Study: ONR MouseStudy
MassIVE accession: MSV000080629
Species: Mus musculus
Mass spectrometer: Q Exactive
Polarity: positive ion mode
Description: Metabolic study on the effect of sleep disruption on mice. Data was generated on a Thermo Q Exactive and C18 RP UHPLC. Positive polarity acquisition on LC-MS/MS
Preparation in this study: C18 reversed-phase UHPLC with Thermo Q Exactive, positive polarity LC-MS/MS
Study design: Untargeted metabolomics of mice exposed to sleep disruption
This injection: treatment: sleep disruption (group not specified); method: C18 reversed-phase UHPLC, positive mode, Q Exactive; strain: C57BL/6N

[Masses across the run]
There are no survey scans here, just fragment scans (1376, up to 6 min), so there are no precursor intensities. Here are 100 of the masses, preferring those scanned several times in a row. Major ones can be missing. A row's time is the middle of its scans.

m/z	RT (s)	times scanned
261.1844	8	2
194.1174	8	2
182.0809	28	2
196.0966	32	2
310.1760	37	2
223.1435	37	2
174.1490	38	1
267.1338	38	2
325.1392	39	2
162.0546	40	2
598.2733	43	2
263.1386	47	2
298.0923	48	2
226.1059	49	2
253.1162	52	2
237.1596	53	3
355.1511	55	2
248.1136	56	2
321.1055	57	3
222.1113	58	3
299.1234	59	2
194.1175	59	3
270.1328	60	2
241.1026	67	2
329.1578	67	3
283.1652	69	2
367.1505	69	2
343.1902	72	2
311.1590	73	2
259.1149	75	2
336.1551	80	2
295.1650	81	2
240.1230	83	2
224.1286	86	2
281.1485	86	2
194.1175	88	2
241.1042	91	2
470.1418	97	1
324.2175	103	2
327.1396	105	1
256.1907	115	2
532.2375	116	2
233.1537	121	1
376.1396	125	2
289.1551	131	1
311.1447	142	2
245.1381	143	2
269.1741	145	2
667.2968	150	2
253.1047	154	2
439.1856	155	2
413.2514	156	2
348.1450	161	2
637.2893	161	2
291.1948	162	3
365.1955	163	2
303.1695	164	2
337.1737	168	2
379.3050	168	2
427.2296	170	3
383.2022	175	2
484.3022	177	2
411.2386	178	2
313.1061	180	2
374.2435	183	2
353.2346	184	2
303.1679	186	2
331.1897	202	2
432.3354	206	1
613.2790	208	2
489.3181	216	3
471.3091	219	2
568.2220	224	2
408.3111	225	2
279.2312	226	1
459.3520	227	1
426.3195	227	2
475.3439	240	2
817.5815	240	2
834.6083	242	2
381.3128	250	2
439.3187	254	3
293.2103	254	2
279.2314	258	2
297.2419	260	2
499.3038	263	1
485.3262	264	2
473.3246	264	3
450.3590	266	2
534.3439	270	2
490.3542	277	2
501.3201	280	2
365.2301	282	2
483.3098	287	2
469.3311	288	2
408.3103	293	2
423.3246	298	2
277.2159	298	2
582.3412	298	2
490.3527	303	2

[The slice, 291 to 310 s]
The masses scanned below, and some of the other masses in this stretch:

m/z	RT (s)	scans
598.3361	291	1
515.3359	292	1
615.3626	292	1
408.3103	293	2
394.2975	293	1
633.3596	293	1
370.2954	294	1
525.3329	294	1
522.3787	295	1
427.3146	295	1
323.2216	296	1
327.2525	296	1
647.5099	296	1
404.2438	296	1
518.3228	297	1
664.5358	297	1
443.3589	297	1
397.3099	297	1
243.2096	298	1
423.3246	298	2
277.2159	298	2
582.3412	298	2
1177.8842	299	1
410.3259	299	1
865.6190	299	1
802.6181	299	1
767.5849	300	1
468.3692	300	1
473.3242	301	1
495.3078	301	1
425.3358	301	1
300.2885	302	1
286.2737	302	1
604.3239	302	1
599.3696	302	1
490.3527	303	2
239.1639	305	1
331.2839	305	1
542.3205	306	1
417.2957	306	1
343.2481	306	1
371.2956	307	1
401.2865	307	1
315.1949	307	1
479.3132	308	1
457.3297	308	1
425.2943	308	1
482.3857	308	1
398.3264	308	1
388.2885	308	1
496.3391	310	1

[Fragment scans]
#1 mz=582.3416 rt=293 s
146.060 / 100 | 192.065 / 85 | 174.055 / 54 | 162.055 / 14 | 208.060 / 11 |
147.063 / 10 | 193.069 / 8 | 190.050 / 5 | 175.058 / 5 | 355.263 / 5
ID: Ion C34H48NO7+, likely [M+H]+ of C34H47NO7; structure open. (p = 0.90). Class: Steroids and steroid derivatives. A better scan would help confirm this.
Chance of each structure for C34H47NO7 [M+H]+:
CC(CCC(=O)O)C1CCC2C3C(O)CC4CC(OC(=O)CC5C(=O)Nc6ccccc65)CCC4(C)C3CC(O)C12C (in silico) (13%)
not listed (87%)
Fragment ions:
146.060 C9H8NO+
162.055 C9H8NO2+
174.055 C10H8NO2+
190.050 C10H8NO3+
192.065 C10H10NO3+
208.060 C10H10NO4+
355.263 C24H35O2+

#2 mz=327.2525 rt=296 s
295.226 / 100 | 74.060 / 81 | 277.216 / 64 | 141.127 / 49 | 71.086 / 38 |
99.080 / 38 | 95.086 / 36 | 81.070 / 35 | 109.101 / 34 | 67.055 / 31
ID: Ion C19H35O4+, likely [M+H]+ of C19H34O4; structure open. (p = 0.97).
Chance of each structure for C19H34O4 [M+H]+:
CCCCCC(=O)CCCC(=O)CCCCCCCC(=O)OC (in silico) (12%)
not listed (88%)
Fragment ions:
67.055 C5H7+
71.086 C5H11+
81.070 C6H9+
95.086 C7H11+
99.080 C6H11O+
109.101 C8H13+
141.127 C9H17O+
277.216 C18H29O2+
295.226 C18H31O3+ (loss of CH4O)

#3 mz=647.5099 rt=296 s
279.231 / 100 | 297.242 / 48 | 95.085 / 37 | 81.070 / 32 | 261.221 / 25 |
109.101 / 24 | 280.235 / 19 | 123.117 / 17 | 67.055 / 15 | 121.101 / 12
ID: Composition C36H71O9+; not identified further. This ion alone may not settle the call. (p = 0.95).
Fragment ions:
67.055 C5H7+
81.070 C6H9+
95.085 C7H11+
109.101 C8H13+
123.117 C9H15+
261.221 C18H29O+
279.231 C18H31O2+
297.242 C18H33O3+

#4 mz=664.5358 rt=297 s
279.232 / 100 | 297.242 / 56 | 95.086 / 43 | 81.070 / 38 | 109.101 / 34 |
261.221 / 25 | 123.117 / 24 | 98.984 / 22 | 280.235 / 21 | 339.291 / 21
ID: Ion C36H74NO9+, likely [M+NH4]+ of C36H70O9; structure open. (p = 0.92).
Fragment ions:
81.070 C6H9+
95.086 C7H11+
109.101 C8H13+
123.117 C9H15+
261.221 C18H29O+
279.232 C18H31O2+
297.242 C18H33O3+
339.291 C21H39O3+

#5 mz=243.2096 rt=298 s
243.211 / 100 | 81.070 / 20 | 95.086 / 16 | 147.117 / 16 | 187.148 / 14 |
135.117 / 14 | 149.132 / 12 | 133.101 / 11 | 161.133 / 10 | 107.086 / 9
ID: Composition C18H27+; not identified further. (p = 1.00).
Fragment ions:
81.070 C6H9+
95.086 C7H11+
107.086 C8H11+
135.117 C10H15+
147.117 C11H15+ (loss of C7H12)
149.132 C11H17+ (loss of C7H10)
161.133 C12H17+ (loss of C6H10)
187.148 C14H19+ (loss of C4H8)
243.211 C18H27+ (precursor)

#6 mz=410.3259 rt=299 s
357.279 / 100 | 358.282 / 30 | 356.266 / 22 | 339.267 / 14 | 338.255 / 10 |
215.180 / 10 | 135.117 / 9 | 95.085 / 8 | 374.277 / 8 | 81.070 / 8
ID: Putatively Deoxycholic acid (C24H40O4, [M+NH4]+): CC(CCC(=O)O)C1CCC2C3CCC4CC(O)CCC4(C)C3CC(O)C12C The spectrum does not separate it from ChenoDeoxyCholic acid (CC(CCC(=O)O)C1CCC2C3C(O)CC4CC(O)CCC4(C)C3CCC12C).
Fragment ions:
81.070 C6H9+
95.085 C7H11+
135.117 C10H15+
215.180 C16H23+
339.267 C24H35O+
357.279 C24H37O2+ (loss of 2 H2O + NH3)

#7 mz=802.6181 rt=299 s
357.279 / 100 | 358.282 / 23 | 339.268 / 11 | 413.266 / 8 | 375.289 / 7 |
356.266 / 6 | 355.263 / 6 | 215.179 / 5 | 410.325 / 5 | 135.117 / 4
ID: Appears at about the same time as scan 6, and together they fit one molecule, C24H40O4, as [M+NH4]+ there and [2M+NH4]+ here. The ion is then C48H84NO8+.
Fragment ions:
135.117 C10H15+
215.179 C16H23+
339.268 C24H35O+
355.263 C24H35O2+
357.279 C24H37O2+
375.289 C24H39O3+
410.325 C24H44NO4+
413.266 C26H37O4+

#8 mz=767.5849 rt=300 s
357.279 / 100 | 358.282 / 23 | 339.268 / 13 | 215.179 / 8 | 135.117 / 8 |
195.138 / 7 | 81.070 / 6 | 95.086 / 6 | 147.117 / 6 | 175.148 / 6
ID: Tentatively CC(CCC(=O)OC1CCC2(C)C(CCC3C2CC(O)C2(C)C(C(C)CCC(=O)O)CCC32)C1)C1CCC2C3CCC4CC(O)CCC4(C)C3CC(O)C12C or a related isomer (C48H78O7, [M+H]+). (p = 0.51). Class: Steroids and steroid derivatives.
Fragment ions:
81.070 C6H9+
95.086 C7H11+
135.117 C10H15+
147.117 C11H15+
175.148 C13H19+
195.138 C12H19O2+
215.179 C16H23+
339.268 C24H35O+
357.279 C24H37O2+

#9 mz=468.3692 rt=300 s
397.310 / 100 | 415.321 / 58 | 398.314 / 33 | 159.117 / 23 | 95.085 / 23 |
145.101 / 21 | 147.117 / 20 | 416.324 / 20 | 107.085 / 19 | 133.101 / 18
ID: [M+NH4]+ of C27H46O5, probably trihydroxycholestanoic acid, CC(CCCC(C)C1CCC2C3C(O)CC4CC(O)CCC4(C)C3CC(O)C12C)C(=O)O. (p = 0.76).
Chance of each structure for C27H46O5 [M+NH4]+:
trihydroxycholestanoic acid, CC(CCCC(C)C1CCC2C3C(O)CC4CC(O)CCC4(C)C3CC(O)C12C)C(=O)O (76%)
CC(CCCC(C)C1CC(O)C2C3C(O)CC4CC(O)CCC4(C)C3CCC12C)C(=O)O (3%)
not listed (21%)
Fragment ions:
95.085 C7H11+
107.085 C8H11+
145.101 C11H13+
147.117 C11H15+
159.117 C12H15+
397.310 C27H41O2+
415.321 C27H43O3+ (loss of 2 H2O + NH3)

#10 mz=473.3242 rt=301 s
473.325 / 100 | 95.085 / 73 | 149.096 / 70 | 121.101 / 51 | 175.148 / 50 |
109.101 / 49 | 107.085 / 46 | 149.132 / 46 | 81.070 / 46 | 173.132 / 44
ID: Elutes with scan 9, and the two masses fit one molecule, C27H46O5, as [M+NH4]+ there and [M+Na]+ here. That would make the ion C27H46NaO5+.
Fragment ions:
81.070 C6H9+
95.085 C7H11+
107.085 C8H11+
109.101 C8H13+
149.096 C10H13O+
149.132 C11H17+
173.132 C13H17+
175.148 C13H19+
473.325 C27H46NaO5+ (precursor)

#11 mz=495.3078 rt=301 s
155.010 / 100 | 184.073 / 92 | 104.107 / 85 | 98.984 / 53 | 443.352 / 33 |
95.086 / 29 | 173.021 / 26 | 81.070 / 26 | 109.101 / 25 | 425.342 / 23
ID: Appears at about the same time as scan 9, and together they fit one molecule, C27H46O5, as [M+NH4]+ there and [M+2Na-H]+ here. Without that clue: Fragments with one fitting formula: 109.101 C8H13+, 104.107 C5H14NO+, 95.086 C7H11+, 81.070 C6H9+. Possible markers: 104.107 (choline). No formula scored well. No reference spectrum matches.

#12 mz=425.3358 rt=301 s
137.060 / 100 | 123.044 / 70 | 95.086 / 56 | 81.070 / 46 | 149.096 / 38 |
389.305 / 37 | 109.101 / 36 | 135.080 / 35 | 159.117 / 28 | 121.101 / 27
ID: Ion formula probably C24H45N2O4+. This ion alone may not settle the call. (p = 0.57).
Fragment ions:
81.070 C6H9+
95.086 C7H11+
109.101 C8H13+
123.044 C7H7O2+
135.080 C9H11O+
137.060 C8H9O2+
149.096 C10H13O+
159.117 C12H15+

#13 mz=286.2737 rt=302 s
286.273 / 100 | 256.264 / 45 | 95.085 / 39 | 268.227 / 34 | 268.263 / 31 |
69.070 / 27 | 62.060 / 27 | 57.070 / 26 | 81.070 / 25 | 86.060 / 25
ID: N-acylethanolamine; NAE 15:0; C17H35NO2; [M+H]+.
Fragment ions:
57.070 C4H9+
62.060 C2H8NO+
69.070 C5H9+
81.070 C6H9+
86.060 C4H8NO+
95.085 C7H11+
256.264 C16H34NO+ (loss of CH2O)
268.263 C17H34NO+ (loss of H2O)
286.273 C17H36NO2+ (precursor)

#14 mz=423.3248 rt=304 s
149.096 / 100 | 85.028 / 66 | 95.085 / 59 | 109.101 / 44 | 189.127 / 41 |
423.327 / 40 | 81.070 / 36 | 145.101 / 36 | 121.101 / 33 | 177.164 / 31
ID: Ion formula probably C29H43O2+. A better scan would help confirm this. (p = 0.78).
Fragment ions:
81.070 C6H9+
85.028 C4H5O2+
95.085 C7H11+
109.101 C8H13+
145.101 C11H13+
149.096 C10H13O+
177.164 C13H21+
189.127 C13H17O+
423.327 C29H43O2+ (precursor)

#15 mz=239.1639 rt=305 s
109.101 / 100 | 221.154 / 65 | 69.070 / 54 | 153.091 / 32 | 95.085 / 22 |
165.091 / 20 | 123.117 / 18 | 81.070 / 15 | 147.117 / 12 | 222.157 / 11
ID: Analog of 6-[(2Z)-pent-2-en-1-yl]oxan-2-one (CCC=CCC1CCCC(=O)O1); mass difference +70.0419, +C4H6O. (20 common, 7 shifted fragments) That gives C14H22O3 ([M+H]+). Treat the relationship as a lead only.
Fragment ions:
69.070 C5H9+
81.070 C6H9+
95.085 C7H11+
109.101 C8H13+
123.117 C9H15+
153.091 C9H13O2+ (loss of C5H10O)
165.091 C10H13O2+ (loss of C4H10O)
221.154 C14H21O2+ (loss of H2O)

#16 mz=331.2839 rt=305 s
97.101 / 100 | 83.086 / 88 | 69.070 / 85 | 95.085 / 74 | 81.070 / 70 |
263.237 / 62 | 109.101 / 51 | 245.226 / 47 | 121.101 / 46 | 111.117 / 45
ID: Composition C19H39O4+; not identified further. (p = 1.00). Class: Fatty Acyls.
Fragment ions:
69.070 C5H9+
81.070 C6H9+
83.086 C6H11+
95.085 C7H11+
97.101 C7H13+
109.101 C8H13+
111.117 C8H15+
245.226 C18H29+
263.237 C18H31O+

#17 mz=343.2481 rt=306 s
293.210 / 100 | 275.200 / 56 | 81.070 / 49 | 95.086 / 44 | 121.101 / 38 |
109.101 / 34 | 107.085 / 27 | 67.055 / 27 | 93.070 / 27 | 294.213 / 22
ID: Ion C19H35O5+, likely [M+H]+ of C19H34O5; structure open. (p = 0.90).
Chance of each structure for C19H34O5 [M+H]+:
13-Hydroxy-9-methoxy-10-oxo-11-octadecenoic acid, CCCCCC(O)C=CC(=O)C(CCCCCCCC(=O)O)OC (9%)
not listed (91%)
Fragment ions:
67.055 C5H7+
81.070 C6H9+
93.070 C7H9+
95.086 C7H11+
107.085 C8H11+
109.101 C8H13+
275.200 C18H27O2+
293.210 C18H29O3+

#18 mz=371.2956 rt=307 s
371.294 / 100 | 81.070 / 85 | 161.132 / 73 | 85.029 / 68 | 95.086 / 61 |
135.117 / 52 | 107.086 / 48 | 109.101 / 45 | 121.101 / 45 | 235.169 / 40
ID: Composition C25H39O2+; not identified further. (p = 1.00). Class: Steroids and steroid derivatives.
Fragment ions:
81.070 C6H9+
85.029 C4H5O2+
95.086 C7H11+
107.086 C8H11+
109.101 C8H13+
135.117 C10H15+
161.132 C12H17+
235.169 C15H23O2+
371.294 C25H39O2+ (precursor)

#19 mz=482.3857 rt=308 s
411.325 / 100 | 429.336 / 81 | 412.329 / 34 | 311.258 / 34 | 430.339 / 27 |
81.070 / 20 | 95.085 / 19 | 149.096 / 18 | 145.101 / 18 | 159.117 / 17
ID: Ion C28H52NO5+, likely [M+NH4]+ of C28H48O5; structure open. (p = 0.97).
Chance of each structure for C28H48O5 [M+NH4]+:
CC(CCC(C)C1CCC2C3C(O)CC4CC(O)CCC4(C)C3CC(O)C12C)C(C)C(=O)O (5%)
CCC1C(O)C2C3CCC(C(C)CC(C)C(=O)O)C3(C)C(O)CC2C2(C)CCC(O)CC12C (4%)
CCC1C2CC(O)CCC2(C)C2CC(O)C3(C)C(C(C)CC(C)C(=O)O)CCC3C2C1(C)O (3%)
not listed (88%)
Fragment ions:
81.070 C6H9+
95.085 C7H11+
145.101 C11H13+
149.096 C10H13O+
159.117 C12H15+
311.258 C19H35O3+
411.325 C28H43O2+
429.336 C28H45O3+ (loss of 2 H2O + NH3)

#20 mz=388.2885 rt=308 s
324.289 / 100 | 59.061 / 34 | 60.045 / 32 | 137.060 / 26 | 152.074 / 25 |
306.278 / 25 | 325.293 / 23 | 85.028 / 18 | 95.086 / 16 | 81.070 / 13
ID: Fragments with one fitting formula: 95.086 C7H11+, 85.028 C4H5O2+, 81.070 C6H9+, 60.045 C2H6NO+, 59.061 C2H7N2+. No formula scored well. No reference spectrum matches.

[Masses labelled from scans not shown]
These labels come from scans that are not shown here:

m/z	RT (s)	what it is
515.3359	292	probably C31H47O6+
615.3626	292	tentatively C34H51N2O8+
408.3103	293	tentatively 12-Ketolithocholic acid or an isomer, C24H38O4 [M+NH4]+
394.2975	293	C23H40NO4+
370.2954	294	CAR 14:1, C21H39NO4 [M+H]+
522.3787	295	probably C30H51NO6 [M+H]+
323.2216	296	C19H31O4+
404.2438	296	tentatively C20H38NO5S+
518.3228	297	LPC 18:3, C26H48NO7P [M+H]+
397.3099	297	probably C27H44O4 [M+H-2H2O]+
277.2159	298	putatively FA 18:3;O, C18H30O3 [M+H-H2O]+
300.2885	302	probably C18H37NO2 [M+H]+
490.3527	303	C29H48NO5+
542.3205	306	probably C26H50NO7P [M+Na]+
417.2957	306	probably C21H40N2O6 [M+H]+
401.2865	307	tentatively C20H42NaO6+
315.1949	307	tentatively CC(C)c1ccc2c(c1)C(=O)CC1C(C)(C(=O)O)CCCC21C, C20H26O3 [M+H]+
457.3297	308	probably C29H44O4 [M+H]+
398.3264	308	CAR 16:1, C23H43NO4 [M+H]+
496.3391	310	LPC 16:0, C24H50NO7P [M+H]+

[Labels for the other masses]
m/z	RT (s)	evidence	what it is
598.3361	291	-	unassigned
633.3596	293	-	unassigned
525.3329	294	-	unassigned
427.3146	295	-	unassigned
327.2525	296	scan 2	probably C19H34O4 [M+H]+
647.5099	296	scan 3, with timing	probably [M+H]+ of the molecule that gives 664.5358 (C36H70O9)
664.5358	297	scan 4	probably C36H70O9 [M+NH4]+
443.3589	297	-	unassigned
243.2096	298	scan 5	C18H27+
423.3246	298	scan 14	tentatively C29H43O2+
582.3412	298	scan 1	probably C34H47NO7 [M+H]+
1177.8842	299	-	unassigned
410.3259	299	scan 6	putatively Deoxycholic acid or an isomer, C24H40O4 [M+NH4]+
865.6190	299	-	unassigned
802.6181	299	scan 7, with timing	probably [2M+NH4]+ of the molecule that gives 410.3259 (putatively Deoxycholic acid or an isomer)
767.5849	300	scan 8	tentatively CC(CCC(=O)OC1CCC2(C)C(CCC3C2CC(O)C2(C)C(C(C)CCC(=O)O)CCC32)C1)C1CCC2C3CCC4CC(O)CCC4(C)C3CC(O)C12C or an isomer, C48H78O7 [M+H]+
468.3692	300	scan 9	likely trihydroxycholestanoic acid, C27H46O5 [M+NH4]+
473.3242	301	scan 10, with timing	probably [M+Na]+ of the molecule that gives 468.3692 (likely trihydroxycholestanoic acid)
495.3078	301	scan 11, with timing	probably [M+2Na-H]+ of the molecule that gives 468.3692 (likely trihydroxycholestanoic acid)
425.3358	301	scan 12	tentatively C24H45N2O4+
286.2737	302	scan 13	NAE 15:0, C17H35NO2 [M+H]+
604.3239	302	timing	probably [M+Na]+ of the molecule that gives 582.3412 (C34H47NO7)
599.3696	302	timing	probably [M+NH4]+ of the molecule that gives 582.3412 (C34H47NO7)
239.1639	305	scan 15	probably C14H22O3 [M+H]+
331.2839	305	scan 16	C19H39O4+
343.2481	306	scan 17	probably C19H34O5 [M+H]+
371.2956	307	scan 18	C25H39O2+
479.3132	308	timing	probably [M+Na]+ of the molecule that gives 457.3297 (C29H44O4)
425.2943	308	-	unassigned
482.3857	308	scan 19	probably C28H48O5 [M+NH4]+
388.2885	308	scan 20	unassigned

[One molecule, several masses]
- At 297 s, 2 masses probably come from one molecule, C36H70O9: 664.5358 [M+NH4]+ and 647.5099 [M+H]+.
- At 298 s, 3 masses probably come from one molecule, C34H47NO7: 582.3412 [M+H]+, 604.3239 [M+Na]+ and 599.3696 [M+NH4]+.
- At 299 s, 2 masses probably come from one molecule, putatively Deoxycholic acid or an isomer (C24H40O4): 410.3259 [M+NH4]+ and 802.6181 [2M+NH4]+.
- At 300 s, 3 masses probably come from one molecule, likely trihydroxycholestanoic acid (C27H46O5): 468.3692 [M+NH4]+, 473.3242 [M+Na]+ and 495.3078 [M+2Na-H]+.
- At 308 s, 2 masses probably come from one molecule, C29H44O4: 457.3297 [M+H]+ and 479.3132 [M+Na]+.